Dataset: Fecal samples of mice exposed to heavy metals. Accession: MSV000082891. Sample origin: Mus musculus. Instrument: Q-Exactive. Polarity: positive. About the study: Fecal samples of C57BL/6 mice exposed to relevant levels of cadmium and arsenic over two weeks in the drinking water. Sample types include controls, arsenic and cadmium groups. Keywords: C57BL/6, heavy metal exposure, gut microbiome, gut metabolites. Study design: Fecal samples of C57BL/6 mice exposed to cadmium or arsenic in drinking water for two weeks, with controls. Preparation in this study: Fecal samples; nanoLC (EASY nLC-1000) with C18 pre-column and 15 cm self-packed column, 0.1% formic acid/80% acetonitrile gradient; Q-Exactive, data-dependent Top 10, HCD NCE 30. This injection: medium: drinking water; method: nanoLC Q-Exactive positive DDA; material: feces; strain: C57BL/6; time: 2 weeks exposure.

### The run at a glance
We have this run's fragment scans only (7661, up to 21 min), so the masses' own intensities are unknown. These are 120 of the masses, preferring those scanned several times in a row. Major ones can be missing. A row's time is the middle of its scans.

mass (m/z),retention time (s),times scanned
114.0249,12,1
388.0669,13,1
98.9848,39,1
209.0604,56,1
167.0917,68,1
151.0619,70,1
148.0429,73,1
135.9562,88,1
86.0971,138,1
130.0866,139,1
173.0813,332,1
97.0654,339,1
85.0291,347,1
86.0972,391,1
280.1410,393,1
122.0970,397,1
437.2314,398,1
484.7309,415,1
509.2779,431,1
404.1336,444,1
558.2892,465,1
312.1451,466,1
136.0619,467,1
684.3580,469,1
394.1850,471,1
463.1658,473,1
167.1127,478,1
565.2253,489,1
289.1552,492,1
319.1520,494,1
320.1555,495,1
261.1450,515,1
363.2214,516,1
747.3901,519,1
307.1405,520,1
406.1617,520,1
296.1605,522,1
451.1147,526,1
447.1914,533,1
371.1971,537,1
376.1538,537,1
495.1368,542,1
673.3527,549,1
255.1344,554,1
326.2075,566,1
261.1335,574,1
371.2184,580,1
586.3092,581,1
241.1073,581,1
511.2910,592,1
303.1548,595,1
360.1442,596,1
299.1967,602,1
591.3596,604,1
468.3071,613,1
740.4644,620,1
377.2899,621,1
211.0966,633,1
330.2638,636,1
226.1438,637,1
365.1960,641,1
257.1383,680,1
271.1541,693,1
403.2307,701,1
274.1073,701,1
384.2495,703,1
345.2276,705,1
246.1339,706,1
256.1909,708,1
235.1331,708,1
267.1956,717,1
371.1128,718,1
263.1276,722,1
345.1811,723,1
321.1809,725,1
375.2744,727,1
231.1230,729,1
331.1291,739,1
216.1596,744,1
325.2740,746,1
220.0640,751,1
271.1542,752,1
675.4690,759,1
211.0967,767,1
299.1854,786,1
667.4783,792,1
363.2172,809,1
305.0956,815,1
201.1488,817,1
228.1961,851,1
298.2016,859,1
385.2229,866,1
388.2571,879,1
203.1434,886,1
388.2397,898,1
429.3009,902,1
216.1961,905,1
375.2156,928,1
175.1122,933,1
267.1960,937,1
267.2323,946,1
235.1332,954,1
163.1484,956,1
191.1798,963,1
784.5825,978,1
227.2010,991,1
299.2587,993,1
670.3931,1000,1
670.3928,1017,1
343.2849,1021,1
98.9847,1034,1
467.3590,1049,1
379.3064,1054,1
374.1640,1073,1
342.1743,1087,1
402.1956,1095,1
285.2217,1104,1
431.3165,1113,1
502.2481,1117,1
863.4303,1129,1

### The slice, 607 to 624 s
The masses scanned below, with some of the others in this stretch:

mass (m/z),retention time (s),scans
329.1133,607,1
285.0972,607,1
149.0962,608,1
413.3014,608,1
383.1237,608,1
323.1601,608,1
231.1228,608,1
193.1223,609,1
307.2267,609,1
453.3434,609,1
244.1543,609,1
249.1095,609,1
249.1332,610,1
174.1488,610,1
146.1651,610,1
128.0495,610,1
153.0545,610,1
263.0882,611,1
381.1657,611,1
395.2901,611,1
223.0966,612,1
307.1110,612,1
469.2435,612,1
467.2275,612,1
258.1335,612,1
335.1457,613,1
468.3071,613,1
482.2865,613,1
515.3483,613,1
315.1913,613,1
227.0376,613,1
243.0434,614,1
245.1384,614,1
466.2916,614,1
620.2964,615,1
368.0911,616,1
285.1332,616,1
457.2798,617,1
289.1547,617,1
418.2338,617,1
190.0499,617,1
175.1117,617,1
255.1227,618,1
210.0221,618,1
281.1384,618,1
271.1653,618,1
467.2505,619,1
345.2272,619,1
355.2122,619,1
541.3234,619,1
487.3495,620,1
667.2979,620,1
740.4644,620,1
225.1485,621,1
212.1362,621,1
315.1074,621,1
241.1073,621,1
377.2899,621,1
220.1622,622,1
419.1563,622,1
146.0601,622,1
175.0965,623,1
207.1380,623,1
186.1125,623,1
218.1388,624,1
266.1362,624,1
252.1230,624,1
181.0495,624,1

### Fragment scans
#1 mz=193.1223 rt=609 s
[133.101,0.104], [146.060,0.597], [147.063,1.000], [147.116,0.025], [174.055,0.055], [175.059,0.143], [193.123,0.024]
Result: Ion formula C12H17O2+; adduct and structure open. A better scan would help confirm this. Some main peaks are unassigned, so the spectrum may be mixed.

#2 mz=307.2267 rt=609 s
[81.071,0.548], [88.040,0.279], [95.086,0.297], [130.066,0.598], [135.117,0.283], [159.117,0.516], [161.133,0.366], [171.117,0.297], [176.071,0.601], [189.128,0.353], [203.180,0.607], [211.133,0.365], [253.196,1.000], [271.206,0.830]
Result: Precursor loses 2 H2O to 271.206, 3 H2O to 253.196. By mass alone: 161.133 C12H17+, 159.117 C12H15+, 135.117 C10H15+, 95.086 C7H11+, 88.040 C3H6NO2+, 81.071 C6H9+. No formula scored well. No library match.

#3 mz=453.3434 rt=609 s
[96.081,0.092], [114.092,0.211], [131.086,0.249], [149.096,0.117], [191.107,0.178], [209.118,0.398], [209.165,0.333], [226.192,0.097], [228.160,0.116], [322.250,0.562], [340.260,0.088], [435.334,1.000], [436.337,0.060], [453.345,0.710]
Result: Ion formula C24H45N4O4+; adduct and structure open. Likely class: Lactams.
Assigned peaks: 453.345: precursor; 435.334: C24H43N4O3+; 340.260: C18H34N3O3+; 322.250: C18H32N3O2+; 228.160: C12H22NO3+; 226.192: C12H24N3O+; 209.165: C12H21N2O+; 209.118: C12H17O3+; 191.107: C12H15O2+; 149.096: C10H13O+; 131.086: C10H11+; 114.092: C6H12NO+; 96.081: C6H10N+

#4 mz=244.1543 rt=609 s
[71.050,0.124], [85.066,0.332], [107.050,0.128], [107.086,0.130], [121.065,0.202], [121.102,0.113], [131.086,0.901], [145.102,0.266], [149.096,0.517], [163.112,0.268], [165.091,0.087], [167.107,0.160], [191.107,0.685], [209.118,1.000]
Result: Ion formula C12H22NO4+; adduct and structure open. Likely class: Fatty Acyls.
Assigned peaks: 209.118: C12H17O3+; 191.107: C12H15O2+; 167.107: C10H15O2+; 165.091: C10H13O2+; 163.112: C11H15O+; 149.096: C10H13O+; 145.102: C11H13+; 131.086: C10H11+; 121.102: C9H13+; 121.065: C8H9O+; 107.086: C8H11+; 107.050: C7H7O+; 85.066: C5H9O+; 71.050: C4H7O+

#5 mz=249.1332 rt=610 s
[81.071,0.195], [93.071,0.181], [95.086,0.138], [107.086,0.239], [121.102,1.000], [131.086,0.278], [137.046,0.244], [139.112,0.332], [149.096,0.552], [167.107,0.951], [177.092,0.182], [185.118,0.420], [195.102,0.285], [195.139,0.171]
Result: Likely formula C11H20O6 ([M+H]+, ion C11H21O6+).
Assigned peaks: 195.102: C11H15O3+; 185.118: C10H17O3+; 177.092: C11H13O2+; 167.107: C10H15O2+; 149.096: C10H13O+; 139.112: C9H15O+; 131.086: C10H11+; 121.102: C9H13+; 107.086: C8H11+; 95.086: C7H11+; 93.071: C7H9+; 81.071: C6H9+
Chance of each structure for C11H20O6 [M+H]+: 2,3-dihydroxyundecanedioic acid, O=C(O)CCCCCCCC(O)C(O)C(=O)O, p=0.42; none of these, p=0.58

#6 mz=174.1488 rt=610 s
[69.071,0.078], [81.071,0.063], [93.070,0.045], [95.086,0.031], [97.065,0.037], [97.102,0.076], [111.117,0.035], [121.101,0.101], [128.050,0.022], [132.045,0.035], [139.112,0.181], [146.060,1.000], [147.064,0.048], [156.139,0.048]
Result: Tentative composition C9H20NO2+. Some main peaks are unassigned, so the spectrum may be mixed.

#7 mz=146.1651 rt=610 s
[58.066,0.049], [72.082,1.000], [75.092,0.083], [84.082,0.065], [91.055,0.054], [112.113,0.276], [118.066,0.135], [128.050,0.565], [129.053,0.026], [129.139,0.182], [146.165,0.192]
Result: [M+H]+ of C7H19N3, probably spermidine, NCCCCNCCCN. Likely class: Organonitrogen compounds.
Assigned peaks: 146.165: precursor; 129.139: C7H17N2+; 75.092: C3H11N2+; 72.082: C4H10N+ (piece *CCCCN); 58.066: C3H8N+
Chance of each structure for C7H19N3 [M+H]+: spermidine, NCCCCNCCCN, p=0.71; none of these, p=0.29

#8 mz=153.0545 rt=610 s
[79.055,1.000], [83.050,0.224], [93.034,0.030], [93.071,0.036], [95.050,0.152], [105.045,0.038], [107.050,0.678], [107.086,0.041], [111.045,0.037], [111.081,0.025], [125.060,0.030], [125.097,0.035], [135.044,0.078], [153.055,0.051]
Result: Ion formula C8H9O3+; adduct and structure open.
Assigned peaks: 153.055: precursor; 135.044: C8H7O2+; 107.050: C7H7O+; 95.050: C6H7O+; 83.050: C5H7O+; 79.055: C6H7+

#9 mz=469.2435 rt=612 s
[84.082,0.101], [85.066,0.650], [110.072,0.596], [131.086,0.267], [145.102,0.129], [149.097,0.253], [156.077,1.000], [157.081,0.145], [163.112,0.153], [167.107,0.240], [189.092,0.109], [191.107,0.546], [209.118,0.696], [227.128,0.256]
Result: By mass alone: 156.077 C6H10N3O2+, 145.102 C11H13+, 131.086 C10H11+, 85.066 C5H9O+, 84.082 C5H10N+. No formula scored well. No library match.

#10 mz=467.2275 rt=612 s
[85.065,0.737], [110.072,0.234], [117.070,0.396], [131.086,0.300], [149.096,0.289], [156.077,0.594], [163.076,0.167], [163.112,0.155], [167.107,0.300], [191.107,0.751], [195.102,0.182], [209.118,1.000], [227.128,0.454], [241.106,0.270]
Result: By mass alone: 156.077 C6H10N3O2+, 131.086 C10H11+, 117.070 C9H9+, 110.072 C5H8N3+, 85.065 C5H9O+. No formula scored well. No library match.

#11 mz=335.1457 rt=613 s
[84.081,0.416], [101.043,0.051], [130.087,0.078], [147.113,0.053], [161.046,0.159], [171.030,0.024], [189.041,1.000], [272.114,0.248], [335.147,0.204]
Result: [M+H]+ of C14H26N2O3S2, probably Lipoyllysine, NC(CCCCNC(=O)CCCCC1CCSS1)C(=O)O. Likely class: Dithiolanes.
Assigned peaks: 335.147: precursor; 272.114: C13H22NOS2+; 189.041: C8H13OS2+ (piece *C(=O)CCCCC1CCSS1); 161.046: C7H13S2+ (piece *CCCCC1CCSS1); 147.113: C6H15N2O2+ (piece *NCCCCC(N)C(=O)O); 130.087: C6H12NO2+ (piece *CCCCC(N)C(=O)O); 101.043: C5H9S+; 84.081: C5H10N+
Chance of each structure for C14H26N2O3S2 [M+H]+: Lipoyllysine, NC(CCCCNC(=O)CCCCC1CCSS1)C(=O)O, p=0.72; 6-amino-2-[5-(dithiolan-3-yl)pentanoylamino]hexanoic acid, NCCCCC(NC(=O)CCCCC1CCSS1)C(=O)O, p=0.04; none of these, p=0.24

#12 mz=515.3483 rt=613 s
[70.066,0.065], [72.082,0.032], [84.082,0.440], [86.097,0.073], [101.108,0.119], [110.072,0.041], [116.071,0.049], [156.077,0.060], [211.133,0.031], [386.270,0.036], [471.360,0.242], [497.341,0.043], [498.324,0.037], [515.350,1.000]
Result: Tentative composition C30H47N2O5+.
Assigned peaks: 515.350: precursor; 498.324: C30H44NO5+; 497.341: C30H45N2O4+; 471.360: C29H47N2O3+; 386.270: C24H36NO3+; 116.071: C5H10NO2+; 101.108: C5H13N2+; 86.097: C5H12N+; 84.082: C5H10N+; 72.082: C4H10N+; 70.066: C4H8N+

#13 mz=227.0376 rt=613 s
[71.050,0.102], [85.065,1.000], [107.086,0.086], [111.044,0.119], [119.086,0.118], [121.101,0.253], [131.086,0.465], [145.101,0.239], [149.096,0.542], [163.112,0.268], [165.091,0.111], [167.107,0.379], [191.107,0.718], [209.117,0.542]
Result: By mass alone: 131.086 C10H11+, 119.086 C9H11+, 107.086 C8H11+, 85.065 C5H9O+, 71.050 C4H7O+. No formula scored well. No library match.

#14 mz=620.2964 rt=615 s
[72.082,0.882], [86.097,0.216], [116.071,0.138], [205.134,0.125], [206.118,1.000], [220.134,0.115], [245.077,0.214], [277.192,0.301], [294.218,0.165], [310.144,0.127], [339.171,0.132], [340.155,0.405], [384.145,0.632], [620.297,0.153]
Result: By mass alone: 116.071 C5H10NO2+, 86.097 C5H12N+, 72.082 C4H10N+. Formula candidates: C34H42N3O8+, score 0.15. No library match.

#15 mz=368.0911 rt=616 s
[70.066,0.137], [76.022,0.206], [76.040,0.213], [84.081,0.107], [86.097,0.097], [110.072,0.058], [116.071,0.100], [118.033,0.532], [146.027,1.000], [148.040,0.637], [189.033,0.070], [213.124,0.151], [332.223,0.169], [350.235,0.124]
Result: Likely formula C15H17N3O6S ([M+H]+, ion C15H18N3O6S+).
Assigned peaks: 189.033: C6H9N2O3S+; 148.040: C8H6NO2+; 146.027: C5H8NO2S+; 118.033: C4H8NOS+; 116.071: C5H10NO2+; 110.072: C5H8N3+; 86.097: C5H12N+; 84.081: C5H10N+; 76.040: C2H6NO2+; 76.022: C2H6NS+; 70.066: C4H8N+
Chance of each structure for C15H17N3O6S [M+H]+: CC(=O)NC(CSC(=O)c1ccccc1NC=O)C(=O)NCC(=O)O (in silico), p=0.12; none of these, p=0.88

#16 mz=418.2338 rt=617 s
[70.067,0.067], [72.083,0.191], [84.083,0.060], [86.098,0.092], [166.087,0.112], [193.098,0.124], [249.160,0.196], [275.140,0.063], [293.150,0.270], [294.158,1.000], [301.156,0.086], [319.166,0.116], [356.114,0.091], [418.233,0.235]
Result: Formula candidates: C22H32N3O5+, score 0.64. Top candidate: [M+H]+ of C22H31N3O5. If C22H32N3O5+: fragment formulas: 319.166 C17H23N2O4+, 301.156 C17H21N2O3+, 293.150 C15H21N2O4+, 275.140 C15H19N2O3+, 249.160 C14H21N2O2+, 193.098 C10H13N2O2+, 166.087 C9H12NO2+. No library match.

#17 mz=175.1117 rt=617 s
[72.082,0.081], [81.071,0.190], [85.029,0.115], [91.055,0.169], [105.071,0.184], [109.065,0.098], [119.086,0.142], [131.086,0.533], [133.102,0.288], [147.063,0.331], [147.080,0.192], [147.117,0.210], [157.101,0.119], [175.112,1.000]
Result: Precursor loses H2O to 157.101, CO to 147.117, C2H4 to 147.080, C2H2O to 133.102. By mass alone: 157.101 C12H13+, 147.117 C11H15+, 133.102 C10H13+, 131.086 C10H11+, 119.086 C9H11+, 109.065 C7H9O+, 105.071 C8H9+, 91.055 C7H7+, 81.071 C6H9+. No formula scored well. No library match.

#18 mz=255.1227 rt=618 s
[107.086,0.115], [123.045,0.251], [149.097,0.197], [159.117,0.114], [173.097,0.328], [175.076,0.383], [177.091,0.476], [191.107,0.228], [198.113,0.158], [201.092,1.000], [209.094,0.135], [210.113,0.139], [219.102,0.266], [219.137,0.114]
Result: Likely formula C13H18O5 ([M+H]+, ion C13H19O5+). A better scan would help confirm this.
Assigned peaks: 219.102: C13H15O3+; 201.092: C13H13O2+; 191.107: C12H15O2+; 177.091: C11H13O2+; 175.076: C11H11O2+; 173.097: C12H13O+; 159.117: C12H15+; 149.097: C10H13O+; 123.045: C7H7O2+; 107.086: C8H11+

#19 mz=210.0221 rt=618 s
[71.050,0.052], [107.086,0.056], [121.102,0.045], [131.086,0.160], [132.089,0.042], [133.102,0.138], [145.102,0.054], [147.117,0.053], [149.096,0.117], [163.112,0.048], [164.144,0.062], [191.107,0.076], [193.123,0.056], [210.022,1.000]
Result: No formula scored well. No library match.

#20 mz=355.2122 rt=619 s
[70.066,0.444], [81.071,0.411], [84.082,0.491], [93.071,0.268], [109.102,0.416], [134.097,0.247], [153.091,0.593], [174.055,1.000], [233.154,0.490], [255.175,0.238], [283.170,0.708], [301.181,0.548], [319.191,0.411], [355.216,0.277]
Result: Precursor loses 2 H2O to 319.191, 3 H2O to 301.181. By mass alone: 134.097 C9H12N+, 109.102 C8H13+, 93.071 C7H9+, 84.082 C5H10N+, 81.071 C6H9+, 70.066 C4H8N+. No formula scored well. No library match.

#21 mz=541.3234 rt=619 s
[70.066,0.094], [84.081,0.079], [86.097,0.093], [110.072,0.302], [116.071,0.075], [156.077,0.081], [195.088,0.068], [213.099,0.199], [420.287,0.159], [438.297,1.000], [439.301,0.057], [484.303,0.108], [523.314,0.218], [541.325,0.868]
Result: Precursor loses H2O to 523.314. Formula candidates: C26H45N4O8+, score 0.50. Top candidate: [M+H]+ of C26H44N4O8. If C26H45N4O8+: fragment formulas: 523.314 C26H43N4O7+, 484.303 C24H42N3O7+, 438.297 C23H40N3O5+, 420.287 C23H38N3O4+, 156.077 C6H10N3O2+, 116.071 C5H10NO2+, 110.072 C5H8N3+, 86.097 C5H12N+, 84.081 C5H10N+, 70.066 C4H8N+. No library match.

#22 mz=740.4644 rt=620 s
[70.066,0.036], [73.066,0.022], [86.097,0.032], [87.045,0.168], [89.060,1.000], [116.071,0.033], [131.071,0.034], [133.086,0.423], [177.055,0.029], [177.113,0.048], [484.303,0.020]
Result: [M+NH4]+ of C32H66O17, probably HO-PEG16-OH, OCCOCCOCCOCCOCCOCCOCCOCCOCCOCCOCCOCCOCCOCCOCCOCCO. Likely class: Organooxygen compounds.
Assigned peaks: 177.113: C8H17O4+ (piece *CCOCCOCCOCCO); 133.086: C6H13O3+ (piece *CCOCCOCCO); 89.060: C4H9O2+ (piece *CCOCCO); 87.045: C4H7O2+
Chance of each structure for C32H66O17 [M+NH4]+: HO-PEG16-OH, OCCOCCOCCOCCOCCOCCOCCOCCOCCOCCOCCOCCOCCOCCOCCOCCO, p=0.83; none of these, p=0.17

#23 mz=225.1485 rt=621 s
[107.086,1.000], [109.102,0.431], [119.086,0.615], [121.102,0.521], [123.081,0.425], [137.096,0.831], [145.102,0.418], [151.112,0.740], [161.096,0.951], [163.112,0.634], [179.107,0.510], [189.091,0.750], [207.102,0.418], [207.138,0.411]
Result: Precursor loses H2O to 207.138, C2H6O to 179.107. By mass alone: 121.102 C9H13+, 119.086 C9H11+, 109.102 C8H13+, 107.086 C8H11+. No formula scored well. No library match.

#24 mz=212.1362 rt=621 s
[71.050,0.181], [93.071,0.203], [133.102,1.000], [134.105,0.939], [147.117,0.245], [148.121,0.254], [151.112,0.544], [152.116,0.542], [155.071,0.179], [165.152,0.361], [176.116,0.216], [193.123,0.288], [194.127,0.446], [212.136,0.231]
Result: [M+H]+ of C12H18O3, probably Jasmonic acid, CCC=CCC1C(=O)CCC1CC(=O)O. What was isolated is the M+1 isotope of that ion.

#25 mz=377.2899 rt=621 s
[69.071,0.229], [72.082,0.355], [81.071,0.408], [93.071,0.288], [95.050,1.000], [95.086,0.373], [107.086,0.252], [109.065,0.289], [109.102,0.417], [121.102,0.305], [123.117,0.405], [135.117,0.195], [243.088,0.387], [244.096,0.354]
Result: By mass alone: 135.117 C10H15+, 123.117 C9H15+, 121.102 C9H13+, 109.102 C8H13+, 109.065 C7H9O+, 107.086 C8H11+, 95.086 C7H11+, 95.050 C6H7O+, 93.071 C7H9+, 81.071 C6H9+, 72.082 C4H10N+, 69.071 C5H9+. No formula scored well. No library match.

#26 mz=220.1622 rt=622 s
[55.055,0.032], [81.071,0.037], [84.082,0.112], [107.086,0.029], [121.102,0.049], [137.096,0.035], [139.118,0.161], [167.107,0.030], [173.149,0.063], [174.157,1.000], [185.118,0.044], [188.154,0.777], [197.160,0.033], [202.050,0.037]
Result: Precursor loses CH2O2 to 174.157. No formula scored well. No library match.

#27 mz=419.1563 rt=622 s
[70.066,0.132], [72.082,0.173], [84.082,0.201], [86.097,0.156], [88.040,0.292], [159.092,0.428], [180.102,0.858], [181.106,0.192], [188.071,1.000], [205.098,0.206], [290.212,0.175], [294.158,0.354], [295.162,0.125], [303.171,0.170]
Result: By mass alone: 159.092 C10H11N2+, 88.040 C3H6NO2+, 86.097 C5H12N+, 84.082 C5H10N+, 72.082 C4H10N+, 70.066 C4H8N+. Formula candidates: C19H23N4O7+, score 0.38. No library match.

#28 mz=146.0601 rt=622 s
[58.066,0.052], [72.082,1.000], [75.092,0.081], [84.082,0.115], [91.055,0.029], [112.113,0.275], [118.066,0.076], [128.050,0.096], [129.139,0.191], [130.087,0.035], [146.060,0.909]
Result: Tentative composition C9H8NO+. Some main peaks are unassigned, so the spectrum may be mixed.

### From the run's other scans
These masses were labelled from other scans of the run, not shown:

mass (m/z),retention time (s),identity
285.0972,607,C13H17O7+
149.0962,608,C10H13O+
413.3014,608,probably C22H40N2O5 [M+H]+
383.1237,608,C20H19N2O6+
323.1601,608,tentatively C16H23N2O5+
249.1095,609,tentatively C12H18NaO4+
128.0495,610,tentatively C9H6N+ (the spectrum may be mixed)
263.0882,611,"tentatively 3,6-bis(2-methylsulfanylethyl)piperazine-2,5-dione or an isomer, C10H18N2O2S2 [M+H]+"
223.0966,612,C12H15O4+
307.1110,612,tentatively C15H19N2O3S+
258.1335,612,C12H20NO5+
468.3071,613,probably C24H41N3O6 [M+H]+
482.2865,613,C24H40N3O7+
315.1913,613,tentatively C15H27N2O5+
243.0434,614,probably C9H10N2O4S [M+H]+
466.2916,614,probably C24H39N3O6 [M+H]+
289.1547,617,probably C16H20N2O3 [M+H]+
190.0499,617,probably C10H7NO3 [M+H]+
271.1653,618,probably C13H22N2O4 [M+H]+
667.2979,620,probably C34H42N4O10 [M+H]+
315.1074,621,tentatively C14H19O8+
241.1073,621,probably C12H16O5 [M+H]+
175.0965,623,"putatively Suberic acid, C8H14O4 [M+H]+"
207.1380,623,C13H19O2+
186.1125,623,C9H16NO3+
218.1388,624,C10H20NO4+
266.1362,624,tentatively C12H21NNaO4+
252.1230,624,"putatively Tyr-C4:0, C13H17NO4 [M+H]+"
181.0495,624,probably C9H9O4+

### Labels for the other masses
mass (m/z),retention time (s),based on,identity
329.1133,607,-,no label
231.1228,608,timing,probably [M+H-H2O]+ of the molecule that gives 249.1332 (C11H20O6)
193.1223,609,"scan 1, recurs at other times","probably C12H17O2+ (the spectrum may be mixed) (perhaps background, or a peak's tail)"
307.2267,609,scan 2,no label
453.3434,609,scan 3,C24H45N4O4+
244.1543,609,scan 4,C12H22NO4+
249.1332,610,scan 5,probably C11H20O6 [M+H]+
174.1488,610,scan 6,tentatively C9H20NO2+ (the spectrum may be mixed)
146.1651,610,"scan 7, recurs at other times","likely spermidine, C7H19N3 [M+H]+ (perhaps background, or a peak's tail)"
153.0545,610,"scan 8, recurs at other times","C8H9O3+ (perhaps background, or a peak's tail)"
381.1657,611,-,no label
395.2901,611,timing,probably [M+H-H2O]+ of the molecule that gives 413.3014 (C22H40N2O5)
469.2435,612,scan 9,no label
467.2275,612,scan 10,no label
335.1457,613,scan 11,"likely Lipoyllysine, C14H26N2O3S2 [M+H]+"
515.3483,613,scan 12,tentatively C30H47N2O5+
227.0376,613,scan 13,no label
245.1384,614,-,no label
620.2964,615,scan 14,no label
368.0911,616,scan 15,probably C15H17N3O6S [M+H]+
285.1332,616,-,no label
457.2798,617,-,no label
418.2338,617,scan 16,no label
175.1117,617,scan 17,no label
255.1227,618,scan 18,probably C13H18O5 [M+H]+
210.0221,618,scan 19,no label
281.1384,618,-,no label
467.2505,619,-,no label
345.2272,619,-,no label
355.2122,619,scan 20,no label
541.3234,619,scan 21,no label
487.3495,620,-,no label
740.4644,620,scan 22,"likely HO-PEG16-OH, C32H66O17 [M+NH4]+, usually a lab contaminant"
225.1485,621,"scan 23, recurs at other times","no label (perhaps background, or a peak's tail)"
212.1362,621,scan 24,perhaps an isotope peak of C12H19O3+
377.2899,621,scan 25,no label
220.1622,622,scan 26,no label
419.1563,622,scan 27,no label
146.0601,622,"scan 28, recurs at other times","tentatively C9H8NO+ (the spectrum may be mixed) (perhaps background, or a peak's tail)"

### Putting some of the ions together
- At 608 s, 2 masses probably come from one molecule, C22H40N2O5: 413.3014 [M+H]+ and 395.2901 [M+H-H2O]+.
- At 610 s, 2 masses probably come from one molecule, C11H20O6: 249.1332 [M+H]+ and 231.1228 [M+H-H2O]+.